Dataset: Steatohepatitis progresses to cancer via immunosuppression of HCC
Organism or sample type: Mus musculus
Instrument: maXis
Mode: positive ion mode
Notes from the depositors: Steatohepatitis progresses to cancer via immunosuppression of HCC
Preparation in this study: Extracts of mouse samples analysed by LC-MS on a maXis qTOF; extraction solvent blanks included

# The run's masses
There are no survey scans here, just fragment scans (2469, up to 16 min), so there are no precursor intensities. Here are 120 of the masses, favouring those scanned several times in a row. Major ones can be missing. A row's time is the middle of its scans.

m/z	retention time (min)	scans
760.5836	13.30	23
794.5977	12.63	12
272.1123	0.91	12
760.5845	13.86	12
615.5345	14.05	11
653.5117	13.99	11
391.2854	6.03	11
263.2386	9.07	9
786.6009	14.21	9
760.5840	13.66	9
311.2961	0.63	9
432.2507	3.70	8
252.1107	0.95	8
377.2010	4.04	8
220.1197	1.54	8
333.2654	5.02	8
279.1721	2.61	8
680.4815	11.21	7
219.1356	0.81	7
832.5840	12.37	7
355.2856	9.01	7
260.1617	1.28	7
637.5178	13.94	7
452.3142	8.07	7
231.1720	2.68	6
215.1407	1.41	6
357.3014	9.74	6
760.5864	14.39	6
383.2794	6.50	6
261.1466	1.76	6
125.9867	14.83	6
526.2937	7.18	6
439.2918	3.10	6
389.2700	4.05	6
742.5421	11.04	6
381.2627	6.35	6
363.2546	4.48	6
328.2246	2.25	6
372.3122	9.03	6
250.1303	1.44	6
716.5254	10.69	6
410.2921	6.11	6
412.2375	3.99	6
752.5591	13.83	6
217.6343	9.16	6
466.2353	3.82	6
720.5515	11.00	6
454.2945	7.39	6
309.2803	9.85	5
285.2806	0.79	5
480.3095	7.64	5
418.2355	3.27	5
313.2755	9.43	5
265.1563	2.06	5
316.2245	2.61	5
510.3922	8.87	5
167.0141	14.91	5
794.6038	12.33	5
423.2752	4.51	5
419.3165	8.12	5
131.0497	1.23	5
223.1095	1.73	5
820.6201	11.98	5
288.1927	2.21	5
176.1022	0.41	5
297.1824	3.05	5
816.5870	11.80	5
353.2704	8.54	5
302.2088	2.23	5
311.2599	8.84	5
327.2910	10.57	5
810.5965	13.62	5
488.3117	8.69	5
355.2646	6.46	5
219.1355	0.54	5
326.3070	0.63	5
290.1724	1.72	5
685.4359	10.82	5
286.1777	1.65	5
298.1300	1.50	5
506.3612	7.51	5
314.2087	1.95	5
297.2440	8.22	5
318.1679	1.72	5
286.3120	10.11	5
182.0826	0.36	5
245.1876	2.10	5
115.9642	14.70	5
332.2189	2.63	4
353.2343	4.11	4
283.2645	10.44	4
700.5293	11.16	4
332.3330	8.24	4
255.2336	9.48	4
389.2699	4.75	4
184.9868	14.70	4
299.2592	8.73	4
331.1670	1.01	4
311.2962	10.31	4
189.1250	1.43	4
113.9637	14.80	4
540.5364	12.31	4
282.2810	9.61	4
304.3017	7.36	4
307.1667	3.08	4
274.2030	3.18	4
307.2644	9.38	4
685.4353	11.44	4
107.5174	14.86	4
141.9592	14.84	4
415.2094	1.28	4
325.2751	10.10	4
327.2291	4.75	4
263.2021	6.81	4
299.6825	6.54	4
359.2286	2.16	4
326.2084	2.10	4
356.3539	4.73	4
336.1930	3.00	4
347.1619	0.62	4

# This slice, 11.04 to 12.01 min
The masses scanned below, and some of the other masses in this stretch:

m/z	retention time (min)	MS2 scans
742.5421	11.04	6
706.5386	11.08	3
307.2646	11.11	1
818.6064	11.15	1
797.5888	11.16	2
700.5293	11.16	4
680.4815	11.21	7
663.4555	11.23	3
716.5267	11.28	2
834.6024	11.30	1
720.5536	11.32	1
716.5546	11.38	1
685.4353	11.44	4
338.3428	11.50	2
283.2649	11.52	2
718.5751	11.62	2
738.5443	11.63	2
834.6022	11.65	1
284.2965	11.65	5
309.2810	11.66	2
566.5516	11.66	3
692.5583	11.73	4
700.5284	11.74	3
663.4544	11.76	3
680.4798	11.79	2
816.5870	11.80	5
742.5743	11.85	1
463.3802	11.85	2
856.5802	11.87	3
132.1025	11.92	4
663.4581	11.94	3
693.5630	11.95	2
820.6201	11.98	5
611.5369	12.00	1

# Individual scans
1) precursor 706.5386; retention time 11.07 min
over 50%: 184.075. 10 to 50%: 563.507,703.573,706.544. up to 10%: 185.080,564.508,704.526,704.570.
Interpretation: PC 30:0, C38H76NO8P, [M+H]+; phosphatidylcholine by its class-specific fragments.
Assigned peaks:
563.507: C36H67O4+
564.508: C32H71NO4P+
706.544: precursor

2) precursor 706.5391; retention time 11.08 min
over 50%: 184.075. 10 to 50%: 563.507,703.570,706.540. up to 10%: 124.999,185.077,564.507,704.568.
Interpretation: Level 3: PC 30:0 | C38H76NO8P | [M+H]+. Sum composition; the individual chains are not resolved.
Assigned peaks:
563.507: C36H67O4+
564.507: C32H71NO4P+
706.540: precursor

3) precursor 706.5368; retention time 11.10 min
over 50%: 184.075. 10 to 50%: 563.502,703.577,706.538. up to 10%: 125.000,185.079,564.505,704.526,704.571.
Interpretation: PC 30:0, C38H76NO8P, [M+H]+; phosphatidylcholine by its class-specific fragments. Sum composition; the individual chains are not resolved.

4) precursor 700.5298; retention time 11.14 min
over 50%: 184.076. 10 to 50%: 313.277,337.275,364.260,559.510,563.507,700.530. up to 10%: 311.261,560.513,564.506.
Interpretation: Tentative composition C39H75NO7P+. Likely class: Glycerophospholipids.
Assigned peaks:
184.076: C12H10NO+
311.261: C19H35O3+
337.275: C21H37O3+
364.260: C18H39NO4P+
559.510: C37H67O3+
560.513: C33H71NO3P+
563.507: C36H67O4+
700.530: precursor

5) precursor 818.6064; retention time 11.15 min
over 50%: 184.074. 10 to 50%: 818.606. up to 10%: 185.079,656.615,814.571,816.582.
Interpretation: Lipid: PC O-40:7 (C48H84NO7P, [M+H]+).

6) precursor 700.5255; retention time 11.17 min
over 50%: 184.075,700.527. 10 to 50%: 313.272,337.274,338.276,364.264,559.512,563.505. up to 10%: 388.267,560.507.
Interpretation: Tentative composition C39H75NO7P+. Likely class: Glycerophospholipids.
Assigned peaks:
313.272: C19H37O3+
337.274: C21H37O3+
559.512: C37H67O3+
560.507: C36H66NO3+
563.505: C36H67O4+
700.527: precursor

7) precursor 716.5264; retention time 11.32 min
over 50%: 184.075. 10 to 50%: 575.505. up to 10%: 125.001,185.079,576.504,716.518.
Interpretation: Ion formula C39H75NO8P+; adduct and structure open. Likely class: Glycerophospholipids.
Assigned peaks:
125.001: C2H6O4P+
575.505: C37H67O4+
716.518: precursor

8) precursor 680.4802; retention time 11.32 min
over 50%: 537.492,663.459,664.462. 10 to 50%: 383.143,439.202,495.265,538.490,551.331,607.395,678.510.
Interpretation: [M+NH4]+ of C42H63O4P; best candidate, uncertain: Tris(2,4-di-tert-butylphenyl)phosphate, CC(C)(C)c1ccc(OP(=O)(Oc2ccc(C(C)(C)C)cc2C(C)(C)C)Oc2ccc(C(C)(C)C)cc2C(C)(C)C)c(C(C)(C)C)c1.
Assigned peaks:
383.143: C22H24O4P+
439.202: C26H32O4P+
495.265: C30H40O4P+
551.331: C34H48O4P+
607.395: C38H56O4P+ (C4H11N lost)
663.459: C42H64O4P+ (NH3 lost)
Ranked candidates for C42H63O4P [M+NH4]+:
Tris(2,4-di-tert-butylphenyl)phosphate, CC(C)(C)c1ccc(OP(=O)(Oc2ccc(C(C)(C)C)cc2C(C)(C)C)Oc2ccc(C(C)(C)C)cc2C(C)(C)C)c(C(C)(C)C)c1, p=0.63
none of these, p=0.37

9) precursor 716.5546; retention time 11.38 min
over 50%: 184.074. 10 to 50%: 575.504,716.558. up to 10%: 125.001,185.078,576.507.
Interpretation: Likely formula C40H78NO7P ([M+H]+, ion C40H79NO7P+). Likely class: Glycerophospholipids.
Assigned peaks:
125.001: C2H6O4P+
575.504: C37H67O4+
716.558: precursor

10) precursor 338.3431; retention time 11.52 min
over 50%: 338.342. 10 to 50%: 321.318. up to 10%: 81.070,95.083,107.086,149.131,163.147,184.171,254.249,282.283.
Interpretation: A weak lead: FA 22:1 amide, C22H43NO, [M+H]+.

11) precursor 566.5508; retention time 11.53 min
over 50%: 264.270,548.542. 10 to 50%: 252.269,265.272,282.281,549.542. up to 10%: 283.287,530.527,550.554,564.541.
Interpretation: The fragments point to ceramide: Cer 18:1;O2/18:0, C36H71NO3, [M+H]+.
Assigned peaks:
252.269: C17H34N+
264.270: C18H34N+
282.281: C18H36NO+
530.527: C36H68NO+ (2 H2O lost)
548.542: C36H70NO2+ (H2O lost)

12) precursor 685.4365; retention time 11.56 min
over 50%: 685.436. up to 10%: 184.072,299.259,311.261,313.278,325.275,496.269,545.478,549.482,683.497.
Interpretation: No confident match or formula.

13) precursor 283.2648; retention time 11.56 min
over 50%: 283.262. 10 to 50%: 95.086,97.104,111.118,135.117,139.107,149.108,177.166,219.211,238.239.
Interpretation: By mass alone: 111.118 C8H15+, 95.086 C7H11+.

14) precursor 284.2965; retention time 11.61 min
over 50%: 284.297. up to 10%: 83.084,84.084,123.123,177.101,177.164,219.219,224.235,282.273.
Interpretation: Tentative composition C18H38NO+.

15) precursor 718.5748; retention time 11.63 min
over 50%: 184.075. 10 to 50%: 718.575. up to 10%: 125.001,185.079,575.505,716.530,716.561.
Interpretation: Lipid: PC O-32:1 (C40H80NO7P, [M+H]+).
Assigned peaks:
575.505: C37H67O4+
718.575: precursor

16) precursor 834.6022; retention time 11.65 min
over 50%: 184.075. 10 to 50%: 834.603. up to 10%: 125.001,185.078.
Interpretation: phosphatidylcholine; PC 40:6; C48H84NO8P; [M+H]+.

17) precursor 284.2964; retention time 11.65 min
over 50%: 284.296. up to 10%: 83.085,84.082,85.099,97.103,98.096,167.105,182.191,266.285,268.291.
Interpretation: Likely formula C18H37NO ([M+H]+, ion C18H38NO+).
Assigned peaks:
83.085: C6H11+
84.082: C5H10N+
98.096: C6H12N+
182.191: C12H24N+
266.285: C18H36N+ (H2O lost)
284.296: precursor
Ranked candidates for C18H37NO [M+H]+:
2-butyl-2-heptan-2-yl-4,4,6-trimethyl-1,3-oxazinane, CCCCCC(C)C1(CCCC)NC(C)(C)CC(C)O1, p=0.06
CCCCC1(C(C)CC(C)(C)C)NC(C)(C)CC(C)O1, p=0.05
1-dodecyl-1-oxidoazepan-1-ium, CCCCCCCCCCCC[N+]1([O-])CCCCCC1, p=0.03
none of these, p=0.86

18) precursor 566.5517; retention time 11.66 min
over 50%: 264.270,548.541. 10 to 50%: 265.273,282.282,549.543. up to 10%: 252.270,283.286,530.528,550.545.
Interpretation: Cer 18:1;O2/18:0, C36H71NO3, [M+H]+; ceramide by its class-specific fragments.
Assigned peaks:
252.270: C17H34N+
264.270: C18H34N+
282.282: C18H36NO+
548.541: C36H70NO2+ (H2O lost)

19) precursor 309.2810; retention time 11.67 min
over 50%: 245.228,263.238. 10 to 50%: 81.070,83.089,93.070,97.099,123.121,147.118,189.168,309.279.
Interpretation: Likely formula C20H36O2 ([M+H]+, ion C20H37O2+). Likely class: Fatty Acyls.
Assigned peaks:
81.070: C6H9+
93.070: C7H9+
147.118: C11H15+
245.228: C18H29+
263.238: C18H31O+ (C2H6O lost)
309.279: precursor

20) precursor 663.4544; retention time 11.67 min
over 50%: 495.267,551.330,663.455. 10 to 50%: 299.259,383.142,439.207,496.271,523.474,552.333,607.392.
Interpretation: Tentative: Tris(2,4-di-tert-butylphenyl)phosphate (C42H63O4P, [M+H]+), CC(C)(C)c1ccc(OP(=O)(Oc2ccc(C(C)(C)C)cc2C(C)(C)C)Oc2ccc(C(C)(C)C)cc2C(C)(C)C)c(C(C)(C)C)c1, or a close isomer.
Assigned peaks:
383.142: C22H24O4P+
439.207: C26H32O4P+
495.267: C30H40O4P+
551.330: C34H48O4P+
607.392: C38H56O4P+ (C4H8 lost)
663.455: precursor

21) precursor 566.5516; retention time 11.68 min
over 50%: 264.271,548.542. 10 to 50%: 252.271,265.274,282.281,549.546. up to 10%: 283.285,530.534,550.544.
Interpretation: ceramide; Cer 18:1;O2/18:0; C36H71NO3; [M+H]+. Double-bond positions are not determined.
Assigned peaks:
252.271: C17H34N+
264.271: C18H34N+
282.281: C18H36NO+
530.534: C36H68NO+ (2 H2O lost)
548.542: C36H70NO2+ (H2O lost)

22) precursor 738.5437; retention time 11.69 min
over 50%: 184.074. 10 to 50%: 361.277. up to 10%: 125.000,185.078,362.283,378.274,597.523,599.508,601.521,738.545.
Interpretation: ether phosphatidylcholine; PC O-34:5; C42H76NO7P; [M+H]+. Sum composition; the individual chains are not resolved.
Assigned peaks:
125.000: C2H6O4P+
599.508: C39H67O4+
601.521: C39H69O4+
738.545: precursor

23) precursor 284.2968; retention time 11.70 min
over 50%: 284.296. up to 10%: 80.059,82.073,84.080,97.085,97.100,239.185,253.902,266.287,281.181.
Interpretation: Likely formula C18H37NO ([M+H]+, ion C18H38NO+).

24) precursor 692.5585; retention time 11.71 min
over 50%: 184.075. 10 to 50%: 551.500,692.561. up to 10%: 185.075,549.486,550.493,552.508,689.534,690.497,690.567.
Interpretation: Lipid: PC O-30:0 (C38H78NO7P, [M+H]+).
Assigned peaks:
550.493: C31H69NO4P+
692.561: precursor

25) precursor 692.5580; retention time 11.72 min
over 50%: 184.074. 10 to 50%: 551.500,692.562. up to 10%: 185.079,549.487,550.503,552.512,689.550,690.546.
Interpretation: ether phosphatidylcholine; PC O-30:0; C38H78NO7P; [M+H]+. Sum composition; the individual chains are not resolved.
Assigned peaks:
184.074: C5H15NO4P+
549.487: C35H65O4+
692.562: precursor

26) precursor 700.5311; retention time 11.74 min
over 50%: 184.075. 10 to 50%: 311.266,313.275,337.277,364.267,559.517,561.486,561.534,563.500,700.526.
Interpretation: Level 4: C39H75NO7P+.
Assigned peaks:
313.275: C19H37O3+
700.526: precursor

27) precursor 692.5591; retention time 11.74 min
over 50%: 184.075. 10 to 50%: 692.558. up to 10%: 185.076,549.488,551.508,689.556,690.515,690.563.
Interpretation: [M+H]+ of PC O-30:0, C38H78NO7P (rule-based lipid annotation). Sum composition; the individual chains are not resolved.
Assigned peaks:
549.488: C35H65O4+
551.508: C35H67O4+
692.558: precursor

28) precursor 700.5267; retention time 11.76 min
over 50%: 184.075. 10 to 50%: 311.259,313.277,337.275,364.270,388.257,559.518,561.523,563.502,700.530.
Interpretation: Tentative composition C39H75NO7P+.
Assigned peaks:
311.259: C19H35O3+
337.275: C21H37O3+
563.502: C36H67O4+
700.530: precursor

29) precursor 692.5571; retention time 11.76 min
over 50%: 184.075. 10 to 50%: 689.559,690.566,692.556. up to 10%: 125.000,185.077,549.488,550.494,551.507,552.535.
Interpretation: Level 3: PC O-30:0 | C38H78NO7P | [M+H]+.
Assigned peaks:
125.000: C2H6O4P+
549.488: C35H65O4+
550.494: C31H69NO4P+
551.507: C35H67O4+
552.535: C35H70NO3+
692.556: precursor

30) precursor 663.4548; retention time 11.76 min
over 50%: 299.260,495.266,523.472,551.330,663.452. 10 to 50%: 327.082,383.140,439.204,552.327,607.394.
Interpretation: Likely formula C42H63O4P ([M+H]+, ion C42H64O4P+).

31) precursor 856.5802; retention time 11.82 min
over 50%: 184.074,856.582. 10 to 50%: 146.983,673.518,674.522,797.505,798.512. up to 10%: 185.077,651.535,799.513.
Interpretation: Ion formula C48H84NNaO8P+; adduct and structure open.
Assigned peaks:
146.983: C2H5NaO4P+
797.505: C45H75NaO8P+ (C3H9N lost)
798.512: C44H74NNaO8P+ (C4H10 lost)
856.582: precursor

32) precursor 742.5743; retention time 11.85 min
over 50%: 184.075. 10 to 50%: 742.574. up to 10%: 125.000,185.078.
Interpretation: ether phosphatidylcholine; PC O-34:3; C42H80NO7P; [M+H]+. Only the total of carbons and double bonds is known.

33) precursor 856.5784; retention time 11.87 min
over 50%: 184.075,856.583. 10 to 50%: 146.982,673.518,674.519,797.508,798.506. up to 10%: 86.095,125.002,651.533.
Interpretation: Ion formula C48H84NNaO8P+; adduct and structure open.
Assigned peaks:
125.002: C2H6O4P+
146.982: C2H5NaO4P+
797.508: C45H75NaO8P+ (C3H9N lost)
798.506: C44H74NNaO8P+ (C4H10 lost)
856.583: precursor

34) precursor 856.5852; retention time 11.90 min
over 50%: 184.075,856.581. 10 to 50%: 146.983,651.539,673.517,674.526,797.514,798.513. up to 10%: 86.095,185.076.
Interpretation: Ion formula C48H84NNaO8P+; adduct and structure open.
Assigned peaks:
86.095: C5H12N+
797.514: C45H75NaO8P+ (C3H9N lost)
798.513: C44H74NNaO8P+ (C4H10 lost)
856.581: precursor

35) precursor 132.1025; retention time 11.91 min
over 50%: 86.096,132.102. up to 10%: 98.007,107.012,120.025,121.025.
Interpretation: Likely formula C6H13NO2 ([M+H]+, ion C6H14NO2+). Likely class: Carboxylic acids and derivatives.
Assigned peaks:
86.096: C5H12N+ (CH2O2 lost)
132.102: precursor
Ranked candidates for C6H13NO2 [M+H]+:
Isoleucine, CCC(C)C(N)C(=O)O, p=0.27
Leucine, CC(C)CC(N)C(=O)O, p=0.05
none of these, p=0.68

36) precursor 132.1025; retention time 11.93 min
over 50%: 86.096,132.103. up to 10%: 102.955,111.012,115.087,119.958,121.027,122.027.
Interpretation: Likely formula C6H13NO2 ([M+H]+, ion C6H14NO2+). Likely class: Carboxylic acids and derivatives.
Assigned peaks:
86.096: C5H12N+ (CH2O2 lost)
132.103: precursor
Ranked candidates for C6H13NO2 [M+H]+:
Isoleucine, CCC(C)C(N)C(=O)O, p=0.18
Leucine, CC(C)CC(N)C(=O)O, p=0.06
none of these, p=0.76

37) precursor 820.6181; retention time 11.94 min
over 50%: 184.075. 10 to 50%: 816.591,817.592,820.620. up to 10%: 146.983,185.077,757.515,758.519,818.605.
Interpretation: Tentative composition C48H85NO7P+. The selected precursor is its M+2 isotope peak.

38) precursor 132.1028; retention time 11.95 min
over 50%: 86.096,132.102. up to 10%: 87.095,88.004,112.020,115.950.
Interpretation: Likely formula C6H13NO2 ([M+H]+, ion C6H14NO2+). Likely class: Carboxylic acids and derivatives.
Assigned peaks:
86.096: C5H12N+ (CH2O2 lost)
132.102: precursor
Ranked candidates for C6H13NO2 [M+H]+:
Leucine, CC(C)CC(N)C(=O)O, p=0.34
Isoleucine, CCC(C)C(N)C(=O)O, p=0.04
none of these, p=0.62

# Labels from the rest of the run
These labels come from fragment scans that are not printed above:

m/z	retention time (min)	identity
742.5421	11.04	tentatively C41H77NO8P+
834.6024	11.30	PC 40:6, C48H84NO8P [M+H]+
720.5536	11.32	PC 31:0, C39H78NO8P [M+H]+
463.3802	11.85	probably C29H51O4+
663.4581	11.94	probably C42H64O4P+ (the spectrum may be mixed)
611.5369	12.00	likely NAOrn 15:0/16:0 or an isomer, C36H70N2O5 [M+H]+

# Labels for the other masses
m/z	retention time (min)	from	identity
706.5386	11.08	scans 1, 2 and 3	PC 30:0, C38H76NO8P [M+H]+
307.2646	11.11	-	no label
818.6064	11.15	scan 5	PC O-40:7, C48H84NO7P [M+H]+
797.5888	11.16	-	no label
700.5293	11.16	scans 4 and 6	tentatively C39H75NO7P+
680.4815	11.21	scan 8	tentatively Tris(2,4-di-tert-butylphenyl)phosphate, C42H63O4P [M+NH4]+, usually a lab contaminant
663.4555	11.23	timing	probably [M+H]+ of the molecule that gives 680.4815 (tentatively Tris(2,4-di-tert-butylphenyl)phosphate), usually a lab contaminant
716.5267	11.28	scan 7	C39H75NO8P+
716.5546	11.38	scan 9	probably C40H78NO7P [M+H]+
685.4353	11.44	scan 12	no label
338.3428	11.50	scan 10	tentatively FA 22:1 amide, C22H43NO [M+H]+, usually a lab contaminant
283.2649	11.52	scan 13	no label
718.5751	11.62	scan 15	PC O-32:1, C40H80NO7P [M+H]+
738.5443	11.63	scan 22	PC O-34:5, C42H76NO7P [M+H]+
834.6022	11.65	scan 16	PC 40:6, C48H84NO8P [M+H]+
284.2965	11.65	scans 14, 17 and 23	probably C18H37NO [M+H]+
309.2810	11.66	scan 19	probably C20H36O2 [M+H]+
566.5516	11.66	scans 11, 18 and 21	Cer 18:1;O2/18:0, C36H71NO3 [M+H]+
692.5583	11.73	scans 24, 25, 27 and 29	PC O-30:0, C38H78NO7P [M+H]+
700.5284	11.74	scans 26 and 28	C39H75NO7P+
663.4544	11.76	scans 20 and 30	tentatively Tris(2,4-di-tert-butylphenyl)phosphate or an isomer, C42H63O4P [M+H]+, usually a lab contaminant
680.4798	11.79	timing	probably [M+NH4]+ of the molecule that gives 663.4544 (tentatively Tris(2,4-di-tert-butylphenyl)phosphate or an isomer), usually a lab contaminant
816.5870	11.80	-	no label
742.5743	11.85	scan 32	PC O-34:3, C42H80NO7P [M+H]+
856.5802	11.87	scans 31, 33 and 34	C48H84NNaO8P+
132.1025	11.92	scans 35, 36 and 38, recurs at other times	probably C6H13NO2 [M+H]+ (perhaps background, or a peak's tail)
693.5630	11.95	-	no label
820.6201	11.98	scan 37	perhaps an isotope peak of C48H85NO7P+

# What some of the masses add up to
- At 11.21 min, 2 masses probably come from one molecule, tentatively Tris(2,4-di-tert-butylphenyl)phosphate (C42H63O4P), usually a lab contaminant: 680.4815 [M+NH4]+ and 663.4555 [M+H]+.
- At 11.76 min, 2 masses probably come from one molecule, tentatively Tris(2,4-di-tert-butylphenyl)phosphate or an isomer (C42H63O4P), usually a lab contaminant: 663.4544 [M+H]+ and 680.4798 [M+NH4]+.